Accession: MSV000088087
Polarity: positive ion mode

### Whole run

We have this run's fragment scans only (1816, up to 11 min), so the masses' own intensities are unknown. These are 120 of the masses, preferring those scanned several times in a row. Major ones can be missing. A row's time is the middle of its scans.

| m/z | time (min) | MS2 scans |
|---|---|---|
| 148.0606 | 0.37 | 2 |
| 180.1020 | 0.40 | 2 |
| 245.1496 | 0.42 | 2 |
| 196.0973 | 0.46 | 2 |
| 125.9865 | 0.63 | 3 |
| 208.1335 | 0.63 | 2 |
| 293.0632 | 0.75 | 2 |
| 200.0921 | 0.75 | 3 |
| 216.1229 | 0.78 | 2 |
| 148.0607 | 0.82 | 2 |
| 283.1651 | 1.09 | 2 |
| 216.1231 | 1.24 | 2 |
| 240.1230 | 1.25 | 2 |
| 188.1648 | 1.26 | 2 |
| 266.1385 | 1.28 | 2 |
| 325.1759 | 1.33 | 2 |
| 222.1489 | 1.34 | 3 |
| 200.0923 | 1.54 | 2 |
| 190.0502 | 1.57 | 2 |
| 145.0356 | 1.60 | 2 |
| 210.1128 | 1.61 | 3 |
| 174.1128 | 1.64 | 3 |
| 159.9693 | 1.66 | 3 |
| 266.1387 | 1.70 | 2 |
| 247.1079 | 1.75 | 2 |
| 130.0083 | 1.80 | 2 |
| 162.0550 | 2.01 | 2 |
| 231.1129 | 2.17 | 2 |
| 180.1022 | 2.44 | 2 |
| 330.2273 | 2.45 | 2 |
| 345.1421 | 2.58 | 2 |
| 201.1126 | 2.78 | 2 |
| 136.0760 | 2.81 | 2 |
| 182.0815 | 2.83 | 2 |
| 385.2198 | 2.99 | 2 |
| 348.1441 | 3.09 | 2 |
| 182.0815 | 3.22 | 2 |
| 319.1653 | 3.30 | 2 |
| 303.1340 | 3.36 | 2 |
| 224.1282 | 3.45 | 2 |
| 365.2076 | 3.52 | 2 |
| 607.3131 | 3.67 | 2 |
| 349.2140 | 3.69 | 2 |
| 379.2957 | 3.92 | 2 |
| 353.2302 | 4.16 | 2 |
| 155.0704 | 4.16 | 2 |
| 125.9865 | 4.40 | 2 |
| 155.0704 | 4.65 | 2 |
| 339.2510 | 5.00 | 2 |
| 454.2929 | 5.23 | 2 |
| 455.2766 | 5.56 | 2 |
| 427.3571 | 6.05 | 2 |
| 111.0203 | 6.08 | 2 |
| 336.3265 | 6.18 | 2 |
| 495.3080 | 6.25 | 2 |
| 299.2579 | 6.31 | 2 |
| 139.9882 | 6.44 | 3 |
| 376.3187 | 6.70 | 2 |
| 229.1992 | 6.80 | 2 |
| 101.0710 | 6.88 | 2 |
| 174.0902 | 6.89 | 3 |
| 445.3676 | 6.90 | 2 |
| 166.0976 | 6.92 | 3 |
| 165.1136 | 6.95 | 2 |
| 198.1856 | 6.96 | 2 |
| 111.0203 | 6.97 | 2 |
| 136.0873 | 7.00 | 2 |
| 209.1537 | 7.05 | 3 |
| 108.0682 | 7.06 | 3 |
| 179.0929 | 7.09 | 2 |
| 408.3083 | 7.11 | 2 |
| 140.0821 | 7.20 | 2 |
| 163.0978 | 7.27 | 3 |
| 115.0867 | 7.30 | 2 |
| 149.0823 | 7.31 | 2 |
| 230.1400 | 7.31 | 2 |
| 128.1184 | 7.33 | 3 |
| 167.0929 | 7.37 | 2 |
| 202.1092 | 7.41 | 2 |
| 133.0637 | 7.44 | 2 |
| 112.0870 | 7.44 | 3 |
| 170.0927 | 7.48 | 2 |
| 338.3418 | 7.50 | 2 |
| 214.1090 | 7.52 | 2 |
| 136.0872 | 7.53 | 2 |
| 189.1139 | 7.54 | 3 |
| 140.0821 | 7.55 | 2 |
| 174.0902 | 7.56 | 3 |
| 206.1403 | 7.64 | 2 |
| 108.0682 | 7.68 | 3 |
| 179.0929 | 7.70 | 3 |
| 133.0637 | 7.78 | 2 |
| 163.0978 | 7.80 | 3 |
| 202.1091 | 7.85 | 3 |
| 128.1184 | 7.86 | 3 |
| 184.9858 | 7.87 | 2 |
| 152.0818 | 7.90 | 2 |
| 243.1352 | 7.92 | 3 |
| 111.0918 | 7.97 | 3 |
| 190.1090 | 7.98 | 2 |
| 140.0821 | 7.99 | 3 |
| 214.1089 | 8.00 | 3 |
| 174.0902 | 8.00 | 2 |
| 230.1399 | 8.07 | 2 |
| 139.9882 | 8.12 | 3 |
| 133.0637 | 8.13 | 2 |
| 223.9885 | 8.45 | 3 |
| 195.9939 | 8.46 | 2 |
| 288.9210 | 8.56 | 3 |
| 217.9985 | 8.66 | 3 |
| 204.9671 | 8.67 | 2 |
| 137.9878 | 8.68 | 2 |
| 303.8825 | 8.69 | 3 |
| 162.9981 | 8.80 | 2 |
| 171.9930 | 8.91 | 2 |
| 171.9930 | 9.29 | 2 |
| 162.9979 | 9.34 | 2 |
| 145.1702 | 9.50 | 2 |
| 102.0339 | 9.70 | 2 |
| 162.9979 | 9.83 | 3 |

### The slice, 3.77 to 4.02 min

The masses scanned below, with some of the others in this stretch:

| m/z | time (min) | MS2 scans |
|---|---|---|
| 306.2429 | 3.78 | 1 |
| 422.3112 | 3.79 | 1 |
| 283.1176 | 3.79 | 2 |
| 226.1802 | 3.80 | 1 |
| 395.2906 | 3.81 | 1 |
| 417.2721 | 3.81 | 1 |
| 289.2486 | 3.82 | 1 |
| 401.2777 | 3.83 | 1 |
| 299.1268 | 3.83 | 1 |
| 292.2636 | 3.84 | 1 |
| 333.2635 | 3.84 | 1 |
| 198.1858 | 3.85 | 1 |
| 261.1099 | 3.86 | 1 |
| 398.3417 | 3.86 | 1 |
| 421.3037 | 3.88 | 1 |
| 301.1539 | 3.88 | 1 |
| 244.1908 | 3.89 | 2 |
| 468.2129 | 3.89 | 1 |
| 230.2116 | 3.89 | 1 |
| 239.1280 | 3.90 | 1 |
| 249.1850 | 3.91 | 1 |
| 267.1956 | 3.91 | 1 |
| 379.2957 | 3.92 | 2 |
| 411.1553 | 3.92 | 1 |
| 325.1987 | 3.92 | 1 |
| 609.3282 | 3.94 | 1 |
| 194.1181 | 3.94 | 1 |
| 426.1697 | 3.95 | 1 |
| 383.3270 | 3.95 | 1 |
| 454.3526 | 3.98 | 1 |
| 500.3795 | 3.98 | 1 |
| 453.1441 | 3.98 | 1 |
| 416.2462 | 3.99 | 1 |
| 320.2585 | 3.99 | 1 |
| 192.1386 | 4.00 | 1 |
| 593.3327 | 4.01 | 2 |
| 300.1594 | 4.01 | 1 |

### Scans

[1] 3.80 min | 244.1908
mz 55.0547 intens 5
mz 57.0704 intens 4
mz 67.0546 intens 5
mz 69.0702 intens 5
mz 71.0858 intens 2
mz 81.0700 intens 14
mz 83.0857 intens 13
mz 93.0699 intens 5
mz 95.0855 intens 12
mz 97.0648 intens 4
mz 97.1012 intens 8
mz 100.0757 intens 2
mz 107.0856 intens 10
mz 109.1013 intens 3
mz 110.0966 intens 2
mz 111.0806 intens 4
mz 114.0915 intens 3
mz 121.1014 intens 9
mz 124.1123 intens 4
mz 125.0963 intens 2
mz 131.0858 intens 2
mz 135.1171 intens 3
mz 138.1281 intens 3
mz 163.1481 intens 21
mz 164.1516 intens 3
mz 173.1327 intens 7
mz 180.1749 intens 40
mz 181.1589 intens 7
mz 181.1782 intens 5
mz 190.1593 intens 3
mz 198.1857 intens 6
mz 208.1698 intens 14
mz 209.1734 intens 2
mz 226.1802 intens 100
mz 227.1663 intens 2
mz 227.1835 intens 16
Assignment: Likely formula C13H25NO3 ([M+H]+, ion C13H26NO3+). Class: Fatty Acyls.
Annotated peaks: m/z 226.1802 C13H24NO2+ | m/z 208.1698 C13H22NO+ | m/z 198.1857 C12H24NO+ | m/z 181.1589 C12H21O+ | m/z 180.1749 C12H22N+ | m/z 173.1327 C13H17+ | m/z 163.1481 C12H19+ | m/z 121.1014 C9H13+ | m/z 107.0856 C8H11+ | m/z 97.1012 C7H13+ | m/z 95.0855 C7H11+ | m/z 93.0699 C7H9+ | m/z 83.0857 C6H11+ | m/z 81.0700 C6H9+ | m/z 69.0702 C5H9+ | m/z 67.0546 C5H7+ | m/z 57.0704 C4H9+ | m/z 55.0547 C4H7+
Chance of each structure for C13H25NO3 [M+H]+: 13-amino-13-oxotridecanoic acid, NC(=O)CCCCCCCCCCCC(=O)O (in silico) (21%) | other (79%)

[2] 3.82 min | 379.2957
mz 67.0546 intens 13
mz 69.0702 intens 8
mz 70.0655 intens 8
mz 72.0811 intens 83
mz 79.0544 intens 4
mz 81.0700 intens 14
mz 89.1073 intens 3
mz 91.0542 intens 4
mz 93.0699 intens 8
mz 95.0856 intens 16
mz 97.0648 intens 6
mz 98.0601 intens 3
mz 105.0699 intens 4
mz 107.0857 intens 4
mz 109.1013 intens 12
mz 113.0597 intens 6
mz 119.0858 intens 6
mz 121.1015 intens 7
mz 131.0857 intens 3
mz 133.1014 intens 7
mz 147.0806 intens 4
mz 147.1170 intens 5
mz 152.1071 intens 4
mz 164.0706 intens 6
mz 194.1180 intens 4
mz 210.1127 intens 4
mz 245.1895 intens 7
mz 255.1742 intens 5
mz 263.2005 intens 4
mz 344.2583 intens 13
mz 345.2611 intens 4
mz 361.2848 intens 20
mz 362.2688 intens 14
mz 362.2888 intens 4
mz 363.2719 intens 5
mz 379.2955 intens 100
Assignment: Likely formula C22H38N2O3 ([M+H]+, ion C22H39N2O3+).
Annotated peaks: m/z 379.2955 precursor | m/z 362.2688 C22H36NO3+ | m/z 361.2848 C22H37N2O2+ | m/z 344.2583 C22H34NO2+ | m/z 263.2005 C17H27O2+ | m/z 245.1895 C17H25O+ | m/z 210.1127 C11H16NO3+ | m/z 194.1180 C11H16NO2+ | m/z 164.0706 C9H10NO2+ | m/z 152.1071 C9H14NO+ | m/z 147.1170 C11H15+ | m/z 147.0806 C10H11O+ | m/z 133.1014 C10H13+ | m/z 131.0857 C10H11+ | m/z 121.1015 C9H13+ | m/z 119.0858 C9H11+ | m/z 113.0597 C6H9O2+ | m/z 109.1013 C8H13+ | m/z 107.0857 C8H11+ | m/z 105.0699 C8H9+ | m/z 97.0648 C6H9O+ | m/z 95.0856 C7H11+ | m/z 93.0699 C7H9+ | m/z 91.0542 C7H7+ | m/z 89.1073 C4H13N2+ | m/z 81.0700 C6H9+ | m/z 79.0544 C6H7+ | m/z 72.0811 C4H10N+ | m/z 70.0655 C4H8N+ | m/z 69.0702 C5H9+ | m/z 67.0546 C5H7+

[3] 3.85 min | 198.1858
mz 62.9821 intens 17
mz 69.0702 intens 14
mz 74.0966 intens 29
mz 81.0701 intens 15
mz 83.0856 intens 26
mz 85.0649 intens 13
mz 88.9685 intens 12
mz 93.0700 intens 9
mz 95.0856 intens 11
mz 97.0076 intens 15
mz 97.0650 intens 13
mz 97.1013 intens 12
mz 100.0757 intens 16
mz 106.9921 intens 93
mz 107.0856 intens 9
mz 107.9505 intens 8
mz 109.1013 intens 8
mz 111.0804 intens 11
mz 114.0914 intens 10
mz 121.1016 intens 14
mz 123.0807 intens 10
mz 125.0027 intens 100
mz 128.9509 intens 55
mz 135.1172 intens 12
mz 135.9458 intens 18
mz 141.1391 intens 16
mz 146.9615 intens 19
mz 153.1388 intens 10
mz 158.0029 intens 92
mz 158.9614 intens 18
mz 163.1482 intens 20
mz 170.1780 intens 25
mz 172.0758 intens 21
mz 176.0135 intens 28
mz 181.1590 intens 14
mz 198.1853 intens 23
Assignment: Best ion formula, uncertain: C12H24NO+. Some main peaks are unassigned, so the spectrum may be mixed.

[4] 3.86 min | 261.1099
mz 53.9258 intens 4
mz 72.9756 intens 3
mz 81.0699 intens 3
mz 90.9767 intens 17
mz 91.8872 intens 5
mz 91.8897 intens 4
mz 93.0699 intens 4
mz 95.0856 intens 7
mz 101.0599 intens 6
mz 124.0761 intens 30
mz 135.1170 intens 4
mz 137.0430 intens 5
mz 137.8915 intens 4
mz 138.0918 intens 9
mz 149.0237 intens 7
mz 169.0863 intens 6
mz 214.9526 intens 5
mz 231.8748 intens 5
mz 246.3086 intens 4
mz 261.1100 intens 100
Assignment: Composition C13H18NaO4+; not identified further. Another ion of the same compound would help confirm this.

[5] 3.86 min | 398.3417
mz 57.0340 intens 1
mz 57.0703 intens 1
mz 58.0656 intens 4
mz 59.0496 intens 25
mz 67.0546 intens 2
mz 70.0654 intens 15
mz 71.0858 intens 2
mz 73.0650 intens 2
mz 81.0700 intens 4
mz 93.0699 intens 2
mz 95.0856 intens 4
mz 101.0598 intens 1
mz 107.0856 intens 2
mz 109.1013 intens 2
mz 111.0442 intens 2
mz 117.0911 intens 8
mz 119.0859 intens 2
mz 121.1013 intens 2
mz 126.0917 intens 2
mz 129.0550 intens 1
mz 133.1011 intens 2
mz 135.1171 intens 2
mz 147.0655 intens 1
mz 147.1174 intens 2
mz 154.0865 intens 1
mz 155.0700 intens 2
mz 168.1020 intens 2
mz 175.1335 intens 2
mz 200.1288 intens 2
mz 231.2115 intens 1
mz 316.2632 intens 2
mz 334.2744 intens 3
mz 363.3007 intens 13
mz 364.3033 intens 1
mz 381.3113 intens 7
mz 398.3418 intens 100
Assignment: Best ion formula, uncertain: C27H44NO+. A better scan would help confirm this.
Annotated peaks: m/z 398.3418 precursor | m/z 316.2632 C21H34NO+ | m/z 231.2115 C17H27+ | m/z 147.1174 C11H15+ | m/z 135.1171 C10H15+ | m/z 133.1011 C10H13+ | m/z 126.0917 C7H12NO+ | m/z 121.1013 C9H13+ | m/z 119.0859 C9H11+ | m/z 109.1013 C8H13+ | m/z 107.0856 C8H11+ | m/z 95.0856 C7H11+ | m/z 93.0699 C7H9+ | m/z 81.0700 C6H9+ | m/z 73.0650 C4H9O+ | m/z 71.0858 C5H11+ | m/z 70.0654 C4H8N+ | m/z 67.0546 C5H7+ | m/z 59.0496 C3H7O+ | m/z 58.0656 C3H8N+ | m/z 57.0703 C4H9+ | m/z 57.0340 C3H5O+

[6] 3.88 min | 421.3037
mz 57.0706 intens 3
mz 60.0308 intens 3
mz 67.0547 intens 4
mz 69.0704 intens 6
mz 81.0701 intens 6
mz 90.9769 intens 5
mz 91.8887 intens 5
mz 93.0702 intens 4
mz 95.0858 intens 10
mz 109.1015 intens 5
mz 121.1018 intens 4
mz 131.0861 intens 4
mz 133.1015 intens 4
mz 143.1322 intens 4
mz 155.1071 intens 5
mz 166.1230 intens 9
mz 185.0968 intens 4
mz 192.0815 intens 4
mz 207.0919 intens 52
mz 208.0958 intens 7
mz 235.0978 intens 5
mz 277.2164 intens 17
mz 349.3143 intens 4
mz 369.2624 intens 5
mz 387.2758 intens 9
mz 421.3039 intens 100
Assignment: Fragments with one fitting formula: 166.1230 C10H16NO+, 155.1071 C9H15O2+, 133.1015 C10H13+, 131.0861 C10H11+, 121.1018 C9H13+, 109.1015 C8H13+, 95.0858 C7H11+, 93.0702 C7H9+, 81.0701 C6H9+, 69.0704 C5H9+, 67.0547 C5H7+. No confident formula. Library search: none.

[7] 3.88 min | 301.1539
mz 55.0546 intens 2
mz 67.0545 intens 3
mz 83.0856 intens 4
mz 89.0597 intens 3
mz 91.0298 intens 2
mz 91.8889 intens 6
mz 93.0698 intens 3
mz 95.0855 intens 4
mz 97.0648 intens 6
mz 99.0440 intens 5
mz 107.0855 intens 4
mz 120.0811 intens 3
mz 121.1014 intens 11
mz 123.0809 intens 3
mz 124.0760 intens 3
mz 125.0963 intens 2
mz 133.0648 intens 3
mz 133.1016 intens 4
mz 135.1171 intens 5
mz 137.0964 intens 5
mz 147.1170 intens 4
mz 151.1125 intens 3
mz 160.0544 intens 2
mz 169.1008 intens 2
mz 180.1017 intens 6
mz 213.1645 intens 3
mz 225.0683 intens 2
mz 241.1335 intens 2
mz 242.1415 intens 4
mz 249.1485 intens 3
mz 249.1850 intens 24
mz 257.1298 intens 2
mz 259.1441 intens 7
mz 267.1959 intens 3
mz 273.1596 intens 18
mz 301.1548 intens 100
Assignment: Best ion formula, uncertain: C17H21N2O3+. A better scan would help confirm this.
Annotated peaks: m/z 301.1548 precursor | m/z 273.1596 C16H21N2O2+ | m/z 259.1441 C15H19N2O2+ | m/z 257.1298 C15H17N2O2+ | m/z 242.1415 C15H18N2O+• | m/z 241.1335 C15H17N2O+ | m/z 213.1645 C16H21+ | m/z 180.1017 C10H14NO2+ | m/z 169.1008 C13H13+ | m/z 151.1125 C10H15O+ | m/z 147.1170 C11H15+ | m/z 137.0964 C9H13O+ | m/z 135.1171 C10H15+ | m/z 133.1016 C10H13+ | m/z 133.0648 C9H9O+ | m/z 125.0963 C8H13O+ | m/z 124.0760 C7H10NO+ | m/z 123.0809 C8H11O+ | m/z 121.1014 C9H13+ | m/z 120.0811 C8H10N+ | m/z 107.0855 C8H11+ | m/z 99.0440 C5H7O2+ | m/z 97.0648 C6H9O+ | m/z 95.0855 C7H11+ | m/z 93.0698 C7H9+ | m/z 91.0298 C5H3N2+ | m/z 83.0856 C6H11+ | m/z 67.0545 C5H7+ | m/z 55.0546 C4H7+

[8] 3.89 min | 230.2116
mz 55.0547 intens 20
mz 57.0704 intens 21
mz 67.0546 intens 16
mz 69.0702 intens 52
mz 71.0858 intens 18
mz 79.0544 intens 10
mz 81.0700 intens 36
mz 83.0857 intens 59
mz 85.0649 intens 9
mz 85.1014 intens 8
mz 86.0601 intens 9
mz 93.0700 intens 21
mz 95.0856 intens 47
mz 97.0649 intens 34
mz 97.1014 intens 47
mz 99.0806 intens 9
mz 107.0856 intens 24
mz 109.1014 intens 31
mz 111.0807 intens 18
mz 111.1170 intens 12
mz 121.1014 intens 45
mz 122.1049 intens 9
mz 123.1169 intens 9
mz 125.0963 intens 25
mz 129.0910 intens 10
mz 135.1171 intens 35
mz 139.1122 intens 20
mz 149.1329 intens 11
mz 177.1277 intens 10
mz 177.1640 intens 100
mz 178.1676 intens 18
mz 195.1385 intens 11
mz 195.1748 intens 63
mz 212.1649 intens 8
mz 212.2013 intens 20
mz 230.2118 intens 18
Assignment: Composition C13H28NO2+; not identified further. Class: Fatty Acyls.
Annotated peaks: m/z 230.2118 precursor | m/z 212.2013 C13H26NO+ | m/z 195.1748 C13H23O+ | m/z 177.1640 C13H21+ | m/z 149.1329 C11H17+ | m/z 135.1171 C10H15+ | m/z 129.0910 C7H13O2+ | m/z 125.0963 C8H13O+ | m/z 123.1169 C9H15+ | m/z 121.1014 C9H13+ | m/z 111.1170 C8H15+ | m/z 111.0807 C7H11O+ | m/z 109.1014 C8H13+ | m/z 107.0856 C8H11+ | m/z 99.0806 C6H11O+ | m/z 97.1014 C7H13+ | m/z 97.0649 C6H9O+ | m/z 95.0856 C7H11+ | m/z 93.0700 C7H9+ | m/z 86.0601 C4H8NO+ | m/z 85.1014 C6H13+ | m/z 85.0649 C5H9O+ | m/z 83.0857 C6H11+ | m/z 81.0700 C6H9+ | m/z 79.0544 C6H7+ | m/z 71.0858 C5H11+ | m/z 69.0702 C5H9+ | m/z 67.0546 C5H7+ | m/z 57.0704 C4H9+ | m/z 55.0547 C4H7+

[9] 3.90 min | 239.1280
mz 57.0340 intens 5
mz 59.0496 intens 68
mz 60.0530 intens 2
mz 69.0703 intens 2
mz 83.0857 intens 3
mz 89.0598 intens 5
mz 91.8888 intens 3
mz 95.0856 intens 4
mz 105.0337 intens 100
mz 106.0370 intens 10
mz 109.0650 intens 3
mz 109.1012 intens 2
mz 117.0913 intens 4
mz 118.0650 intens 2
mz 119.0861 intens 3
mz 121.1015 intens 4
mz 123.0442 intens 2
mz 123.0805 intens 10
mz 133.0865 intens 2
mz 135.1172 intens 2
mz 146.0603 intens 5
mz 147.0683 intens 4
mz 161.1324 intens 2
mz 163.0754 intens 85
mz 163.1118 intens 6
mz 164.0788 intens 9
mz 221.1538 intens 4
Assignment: Likely formula C13H18O4 ([M+H]+, ion C13H19O4+).
Annotated peaks: m/z 163.1118 C11H15O+ | m/z 163.0754 C10H11O2+ | m/z 123.0805 C8H11O+ | m/z 121.1015 C9H13+ | m/z 105.0337 C7H5O+ | m/z 95.0856 C7H11+ | m/z 89.0598 C4H9O2+ | m/z 59.0496 C3H7O+ | m/z 57.0340 C3H5O+
Chance of each structure for C13H18O4 [M+H]+: 2-[2-(2-methoxyethoxy)ethoxy]-1-phenylethanone, COCCOCCOCC(=O)c1ccccc1 (14%) | 1-(2-hydroxypropoxy)propan-2-yl benzoate, CC(O)COCC(C)OC(=O)c1ccccc1 (9%) | other (77%)

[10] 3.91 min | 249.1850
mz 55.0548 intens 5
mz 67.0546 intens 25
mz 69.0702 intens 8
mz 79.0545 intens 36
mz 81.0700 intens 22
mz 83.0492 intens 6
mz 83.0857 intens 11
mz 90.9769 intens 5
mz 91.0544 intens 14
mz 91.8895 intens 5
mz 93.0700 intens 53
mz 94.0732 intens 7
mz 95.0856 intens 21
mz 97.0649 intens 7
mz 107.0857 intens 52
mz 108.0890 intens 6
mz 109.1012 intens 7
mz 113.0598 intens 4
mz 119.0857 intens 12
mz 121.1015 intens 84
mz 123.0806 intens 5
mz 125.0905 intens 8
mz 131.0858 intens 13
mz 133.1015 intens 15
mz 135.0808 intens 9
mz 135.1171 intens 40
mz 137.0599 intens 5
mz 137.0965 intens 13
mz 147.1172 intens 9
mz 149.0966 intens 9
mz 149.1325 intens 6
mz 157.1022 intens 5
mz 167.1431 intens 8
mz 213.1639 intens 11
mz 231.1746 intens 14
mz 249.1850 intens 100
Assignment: Composition C16H25O2+; not identified further.
Annotated peaks: m/z 249.1850 precursor | m/z 231.1746 C16H23O+ | m/z 213.1639 C16H21+ | m/z 167.1431 C11H19O+ | m/z 149.1325 C11H17+ | m/z 149.0966 C10H13O+ | m/z 147.1172 C11H15+ | m/z 137.0965 C9H13O+ | m/z 137.0599 C8H9O2+ | m/z 135.1171 C10H15+ | m/z 135.0808 C9H11O+ | m/z 133.1015 C10H13+ | m/z 131.0858 C10H11+ | m/z 123.0806 C8H11O+ | m/z 121.1015 C9H13+ | m/z 119.0857 C9H11+ | m/z 113.0598 C6H9O2+ | m/z 109.1012 C8H13+ | m/z 107.0857 C8H11+ | m/z 97.0649 C6H9O+ | m/z 95.0856 C7H11+ | m/z 93.0700 C7H9+ | m/z 91.0544 C7H7+ | m/z 83.0857 C6H11+ | m/z 83.0492 C5H7O+ | m/z 81.0700 C6H9+ | m/z 79.0545 C6H7+ | m/z 69.0702 C5H9+ | m/z 67.0546 C5H7+ | m/z 55.0548 C4H7+

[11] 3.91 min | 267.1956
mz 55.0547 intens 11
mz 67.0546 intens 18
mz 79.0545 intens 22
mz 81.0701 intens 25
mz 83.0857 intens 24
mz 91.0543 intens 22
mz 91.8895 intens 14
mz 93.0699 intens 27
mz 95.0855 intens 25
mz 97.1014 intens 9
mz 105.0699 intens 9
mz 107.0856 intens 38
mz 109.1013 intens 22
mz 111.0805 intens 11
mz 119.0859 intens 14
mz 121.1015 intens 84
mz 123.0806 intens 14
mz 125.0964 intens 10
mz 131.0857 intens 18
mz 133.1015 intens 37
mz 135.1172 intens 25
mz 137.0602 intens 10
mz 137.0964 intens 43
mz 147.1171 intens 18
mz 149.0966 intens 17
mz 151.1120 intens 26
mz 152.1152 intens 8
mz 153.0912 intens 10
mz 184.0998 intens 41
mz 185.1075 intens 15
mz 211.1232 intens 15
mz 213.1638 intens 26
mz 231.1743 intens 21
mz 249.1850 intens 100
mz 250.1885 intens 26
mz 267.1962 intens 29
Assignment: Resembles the [M+H-2H2O]+ spectrum of FA 18:2;O3 (m/z 293.2111); the precursor differs by -C2H2. That gives C16H27O3+. The scaffold is a hypothesis.
Annotated peaks: m/z 267.1962 precursor | m/z 249.1850 C16H25O2+ | m/z 231.1743 C16H23O+ | m/z 213.1638 C16H21+ | m/z 151.1120 C10H15O+ | m/z 149.0966 C10H13O+ | m/z 147.1171 C11H15+ | m/z 137.0964 C9H13O+ | m/z 135.1172 C10H15+ | m/z 133.1015 C10H13+ | m/z 131.0857 C10H11+ | m/z 125.0964 C8H13O+ | m/z 123.0806 C8H11O+ | m/z 121.1015 C9H13+ | m/z 119.0859 C9H11+ | m/z 111.0805 C7H11O+ | m/z 109.1013 C8H13+ | m/z 107.0856 C8H11+ | m/z 105.0699 C8H9+ | m/z 97.1014 C7H13+ | m/z 95.0855 C7H11+ | m/z 93.0699 C7H9+ | m/z 91.0543 C7H7+ | m/z 83.0857 C6H11+ | m/z 81.0701 C6H9+ | m/z 79.0545 C6H7+ | m/z 67.0546 C5H7+ | m/z 55.0547 C4H7+

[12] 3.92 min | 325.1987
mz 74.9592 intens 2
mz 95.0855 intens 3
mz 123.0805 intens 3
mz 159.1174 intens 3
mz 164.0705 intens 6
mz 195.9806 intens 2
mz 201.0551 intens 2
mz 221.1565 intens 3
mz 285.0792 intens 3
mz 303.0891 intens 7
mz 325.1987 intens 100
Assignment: Composition C16H30NaO5+; not identified further. Another ion of the same compound would help confirm this.

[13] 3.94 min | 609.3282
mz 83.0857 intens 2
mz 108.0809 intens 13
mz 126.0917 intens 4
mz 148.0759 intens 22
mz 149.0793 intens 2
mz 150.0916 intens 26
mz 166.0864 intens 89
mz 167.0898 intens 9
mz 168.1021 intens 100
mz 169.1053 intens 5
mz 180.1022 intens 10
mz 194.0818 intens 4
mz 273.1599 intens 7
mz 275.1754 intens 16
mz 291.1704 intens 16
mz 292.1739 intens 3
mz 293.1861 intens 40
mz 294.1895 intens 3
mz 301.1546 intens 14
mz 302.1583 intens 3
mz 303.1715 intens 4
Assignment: Composition C33H45N4O7+; not identified further. Class: Tetrapyrroles and derivatives.
Annotated peaks: m/z 301.1546 C17H21N2O3+ | m/z 293.1861 C16H25N2O3+ | m/z 291.1704 C16H23N2O3+ | m/z 275.1754 C16H23N2O2+ | m/z 273.1599 C16H21N2O2+ | m/z 180.1022 C10H14NO2+ | m/z 168.1021 C9H14NO2+ | m/z 166.0864 C9H12NO2+ | m/z 150.0916 C9H12NO+ | m/z 148.0759 C9H10NO+ | m/z 126.0917 C7H12NO+ | m/z 108.0809 C7H10N+

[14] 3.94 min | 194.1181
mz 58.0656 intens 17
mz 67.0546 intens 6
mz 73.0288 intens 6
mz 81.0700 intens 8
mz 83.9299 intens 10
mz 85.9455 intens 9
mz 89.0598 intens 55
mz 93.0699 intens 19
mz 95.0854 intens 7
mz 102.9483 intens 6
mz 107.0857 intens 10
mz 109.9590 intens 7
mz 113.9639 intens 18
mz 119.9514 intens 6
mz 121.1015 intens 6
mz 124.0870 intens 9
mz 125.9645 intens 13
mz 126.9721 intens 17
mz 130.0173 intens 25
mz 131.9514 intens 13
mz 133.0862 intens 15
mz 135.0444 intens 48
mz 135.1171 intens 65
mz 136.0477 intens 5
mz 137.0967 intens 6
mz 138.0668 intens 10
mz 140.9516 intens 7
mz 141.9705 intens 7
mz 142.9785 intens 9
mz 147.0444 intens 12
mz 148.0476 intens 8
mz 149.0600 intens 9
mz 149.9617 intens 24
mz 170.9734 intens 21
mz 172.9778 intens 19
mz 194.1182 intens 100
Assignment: Best ion formula, uncertain: C11H16NO2+.
Annotated peaks: m/z 194.1182 precursor | m/z 149.0600 C9H9O2+ | m/z 138.0668 C8H10O2+• | m/z 137.0967 C9H13O+ | m/z 135.1171 C10H15+ | m/z 135.0444 C8H7O2+ | m/z 121.1015 C9H13+ | m/z 107.0857 C8H11+ | m/z 95.0854 C7H11+ | m/z 93.0699 C7H9+ | m/z 81.0700 C6H9+ | m/z 73.0288 C3H5O2+ | m/z 67.0546 C5H7+ | m/z 58.0656 C3H8N+
Chance of each structure: (4-carboxyphenyl)methyl-trimethylazanium, C[N+](C)(C)Cc1ccc(C(=O)O)cc1 as [M]+ (29%) | 1,3-Benzodioxolylbutanamine, CCC(N)Cc1ccc2c(c1)OCO2 as [M+H]+ (8%) | other (63%)

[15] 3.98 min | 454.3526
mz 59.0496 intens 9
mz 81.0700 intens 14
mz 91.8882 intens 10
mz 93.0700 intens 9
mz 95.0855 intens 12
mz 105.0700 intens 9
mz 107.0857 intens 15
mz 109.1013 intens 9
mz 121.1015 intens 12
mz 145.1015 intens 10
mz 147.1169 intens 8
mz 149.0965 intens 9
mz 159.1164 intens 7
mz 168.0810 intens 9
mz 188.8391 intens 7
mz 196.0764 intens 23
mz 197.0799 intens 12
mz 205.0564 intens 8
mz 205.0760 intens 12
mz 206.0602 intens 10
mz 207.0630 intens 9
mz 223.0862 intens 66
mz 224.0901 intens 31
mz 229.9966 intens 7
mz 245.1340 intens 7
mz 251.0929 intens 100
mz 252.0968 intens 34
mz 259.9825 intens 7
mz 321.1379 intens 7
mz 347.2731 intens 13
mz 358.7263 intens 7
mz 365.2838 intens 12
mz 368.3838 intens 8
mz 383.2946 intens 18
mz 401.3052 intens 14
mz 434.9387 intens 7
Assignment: Composition C26H48NO5+; not identified further. A better scan would help confirm this. Some main peaks are unassigned, so the spectrum may be mixed.

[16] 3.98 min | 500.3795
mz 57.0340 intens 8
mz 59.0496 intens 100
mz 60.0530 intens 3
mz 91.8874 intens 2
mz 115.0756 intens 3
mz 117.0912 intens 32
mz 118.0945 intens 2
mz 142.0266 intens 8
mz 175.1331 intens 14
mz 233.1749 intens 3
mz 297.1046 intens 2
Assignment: Likely PPG (8), CC(O)COC(C)COC(C)COC(C)COC(C)COC(C)COC(C)COC(C)CO (C24H50O9, [M+NH4]+). Class: Organooxygen compounds.
Annotated peaks: m/z 175.1331 C9H19O3+ | m/z 117.0912 C6H13O2+ | m/z 59.0496 C3H7O+ | m/z 57.0340 C3H5O+
Chance of each structure for C24H50O9 [M+NH4]+: PPG (8), CC(O)COC(C)COC(C)COC(C)COC(C)COC(C)COC(C)COC(C)CO (71%) | CC(O)COC(C)COC(C)COC(C)COCC(C)OCC(C)OCC(C)OCC(C)O (6%) | other (23%)

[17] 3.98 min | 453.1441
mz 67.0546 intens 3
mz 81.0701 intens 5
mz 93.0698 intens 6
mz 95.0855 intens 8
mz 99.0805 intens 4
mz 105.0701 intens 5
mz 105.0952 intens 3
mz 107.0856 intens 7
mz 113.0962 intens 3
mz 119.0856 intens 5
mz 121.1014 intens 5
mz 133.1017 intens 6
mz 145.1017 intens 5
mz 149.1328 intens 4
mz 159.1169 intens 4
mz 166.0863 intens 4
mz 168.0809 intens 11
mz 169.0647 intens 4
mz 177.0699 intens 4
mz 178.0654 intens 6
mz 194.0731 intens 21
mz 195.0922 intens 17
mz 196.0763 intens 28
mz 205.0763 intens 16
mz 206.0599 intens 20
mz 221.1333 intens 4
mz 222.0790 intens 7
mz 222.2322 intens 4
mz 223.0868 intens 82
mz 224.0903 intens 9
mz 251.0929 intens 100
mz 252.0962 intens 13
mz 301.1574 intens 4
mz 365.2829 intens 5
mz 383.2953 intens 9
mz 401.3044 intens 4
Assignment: Likely formula C22H21ClN6O3 ([M+H]+, ion C22H22ClN6O3+). Class: Benzene and substituted derivatives.
Annotated peaks: m/z 251.0929 C14H11N4O+ | m/z 223.0868 C14H11N2O+ | m/z 222.0790 C11H13ClN3+ | m/z 221.1333 C17H17+ | m/z 206.0599 C14H8NO+ | m/z 205.0763 C14H9N2+ | m/z 196.0763 C13H10NO+ | m/z 195.0922 C13H11N2+ | m/z 194.0731 C11H13ClN+ | m/z 178.0654 C13H8N+ | m/z 169.0647 C12H9O+ | m/z 168.0809 C12H10N+ | m/z 145.1017 C11H13+ | m/z 133.1017 C10H13+ | m/z 121.1014 C9H13+ | m/z 119.0856 C9H11+ | m/z 107.0856 C8H11+ | m/z 105.0701 C8H9+ | m/z 99.0805 C6H11O+ | m/z 95.0855 C7H11+ | m/z 93.0698 C7H9+ | m/z 81.0701 C6H9+
Chance of each structure for C22H21ClN6O3 [M+H]+: CCCCc1nc(Cl)c(C(=O)O)n1Cc1ccc(-c2ccccc2-c2nn[nH]n2)c(O)c1 (in silico) (9%) | CCCCc1nc(Cl)c(C(=O)O)n1Cc1ccc(-c2ccc(O)cc2-c2nn[nH]n2)cc1 (8%) | CCCCc1nc(Cl)c(C(=O)O)n1Cc1ccc(-c2cc(O)ccc2-c2nn[nH]n2)cc1 (in silico) (4%) | other (79%)

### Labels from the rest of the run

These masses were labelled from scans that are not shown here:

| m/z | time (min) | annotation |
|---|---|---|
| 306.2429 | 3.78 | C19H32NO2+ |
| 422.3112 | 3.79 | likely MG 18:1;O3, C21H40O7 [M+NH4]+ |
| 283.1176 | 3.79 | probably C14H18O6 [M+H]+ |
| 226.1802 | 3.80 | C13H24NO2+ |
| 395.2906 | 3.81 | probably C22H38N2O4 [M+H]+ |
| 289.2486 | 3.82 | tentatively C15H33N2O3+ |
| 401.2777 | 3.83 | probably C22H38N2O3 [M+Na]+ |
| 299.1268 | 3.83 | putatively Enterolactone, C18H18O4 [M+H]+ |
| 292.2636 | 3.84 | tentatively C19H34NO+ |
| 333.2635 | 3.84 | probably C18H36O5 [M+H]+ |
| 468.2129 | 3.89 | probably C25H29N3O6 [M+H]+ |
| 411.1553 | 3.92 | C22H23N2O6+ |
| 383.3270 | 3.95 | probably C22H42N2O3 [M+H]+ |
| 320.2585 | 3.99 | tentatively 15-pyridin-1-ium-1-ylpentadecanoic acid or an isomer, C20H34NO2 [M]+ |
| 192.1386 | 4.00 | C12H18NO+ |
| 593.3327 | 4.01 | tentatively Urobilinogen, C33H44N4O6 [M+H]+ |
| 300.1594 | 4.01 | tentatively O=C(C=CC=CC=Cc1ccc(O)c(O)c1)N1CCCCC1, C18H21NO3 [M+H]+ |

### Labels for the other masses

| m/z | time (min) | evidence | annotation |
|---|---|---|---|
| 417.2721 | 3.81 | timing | probably [M+Na]+ of the molecule that gives 395.2906 (C22H38N2O4) |
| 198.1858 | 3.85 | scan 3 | tentatively C12H24NO+ (the spectrum may be mixed) |
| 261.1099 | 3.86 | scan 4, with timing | probably [M+Na]+ of the molecule that gives 239.1280 (C13H18O4) |
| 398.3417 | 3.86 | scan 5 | tentatively C27H44NO+ |
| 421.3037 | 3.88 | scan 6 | no label |
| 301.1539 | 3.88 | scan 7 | tentatively C17H21N2O3+ |
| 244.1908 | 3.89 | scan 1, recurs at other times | probably C13H25NO3 [M+H]+ (perhaps background, or a peak's tail) |
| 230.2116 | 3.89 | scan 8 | C13H28NO2+ |
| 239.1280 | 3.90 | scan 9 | probably C13H18O4 [M+H]+ |
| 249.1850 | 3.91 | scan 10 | C16H25O2+ |
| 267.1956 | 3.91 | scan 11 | C16H27O3+ |
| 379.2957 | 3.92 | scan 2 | probably C22H38N2O3 [M+H]+ |
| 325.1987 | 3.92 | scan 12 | probably C16H30NaO5+ |
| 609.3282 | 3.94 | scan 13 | C33H45N4O7+ |
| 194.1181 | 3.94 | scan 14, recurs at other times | tentatively C11H16NO2+ (perhaps background, or a peak's tail) |
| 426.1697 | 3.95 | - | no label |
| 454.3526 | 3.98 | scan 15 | probably C26H48NO5+ (the spectrum may be mixed) |
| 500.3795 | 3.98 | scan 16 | likely PPG (8), C24H50O9 [M+NH4]+, usually a lab contaminant |
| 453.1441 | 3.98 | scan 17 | probably C22H21ClN6O3 [M+H]+ |
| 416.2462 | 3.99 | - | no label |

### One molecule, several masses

- At 3.81 min, 2 masses probably come from one molecule, C22H38N2O4: 395.2906 [M+H]+ and 417.2721 [M+Na]+.
- At 3.90 min, 2 masses probably come from one molecule, C13H18O4: 239.1280 [M+H]+ and 261.1099 [M+Na]+.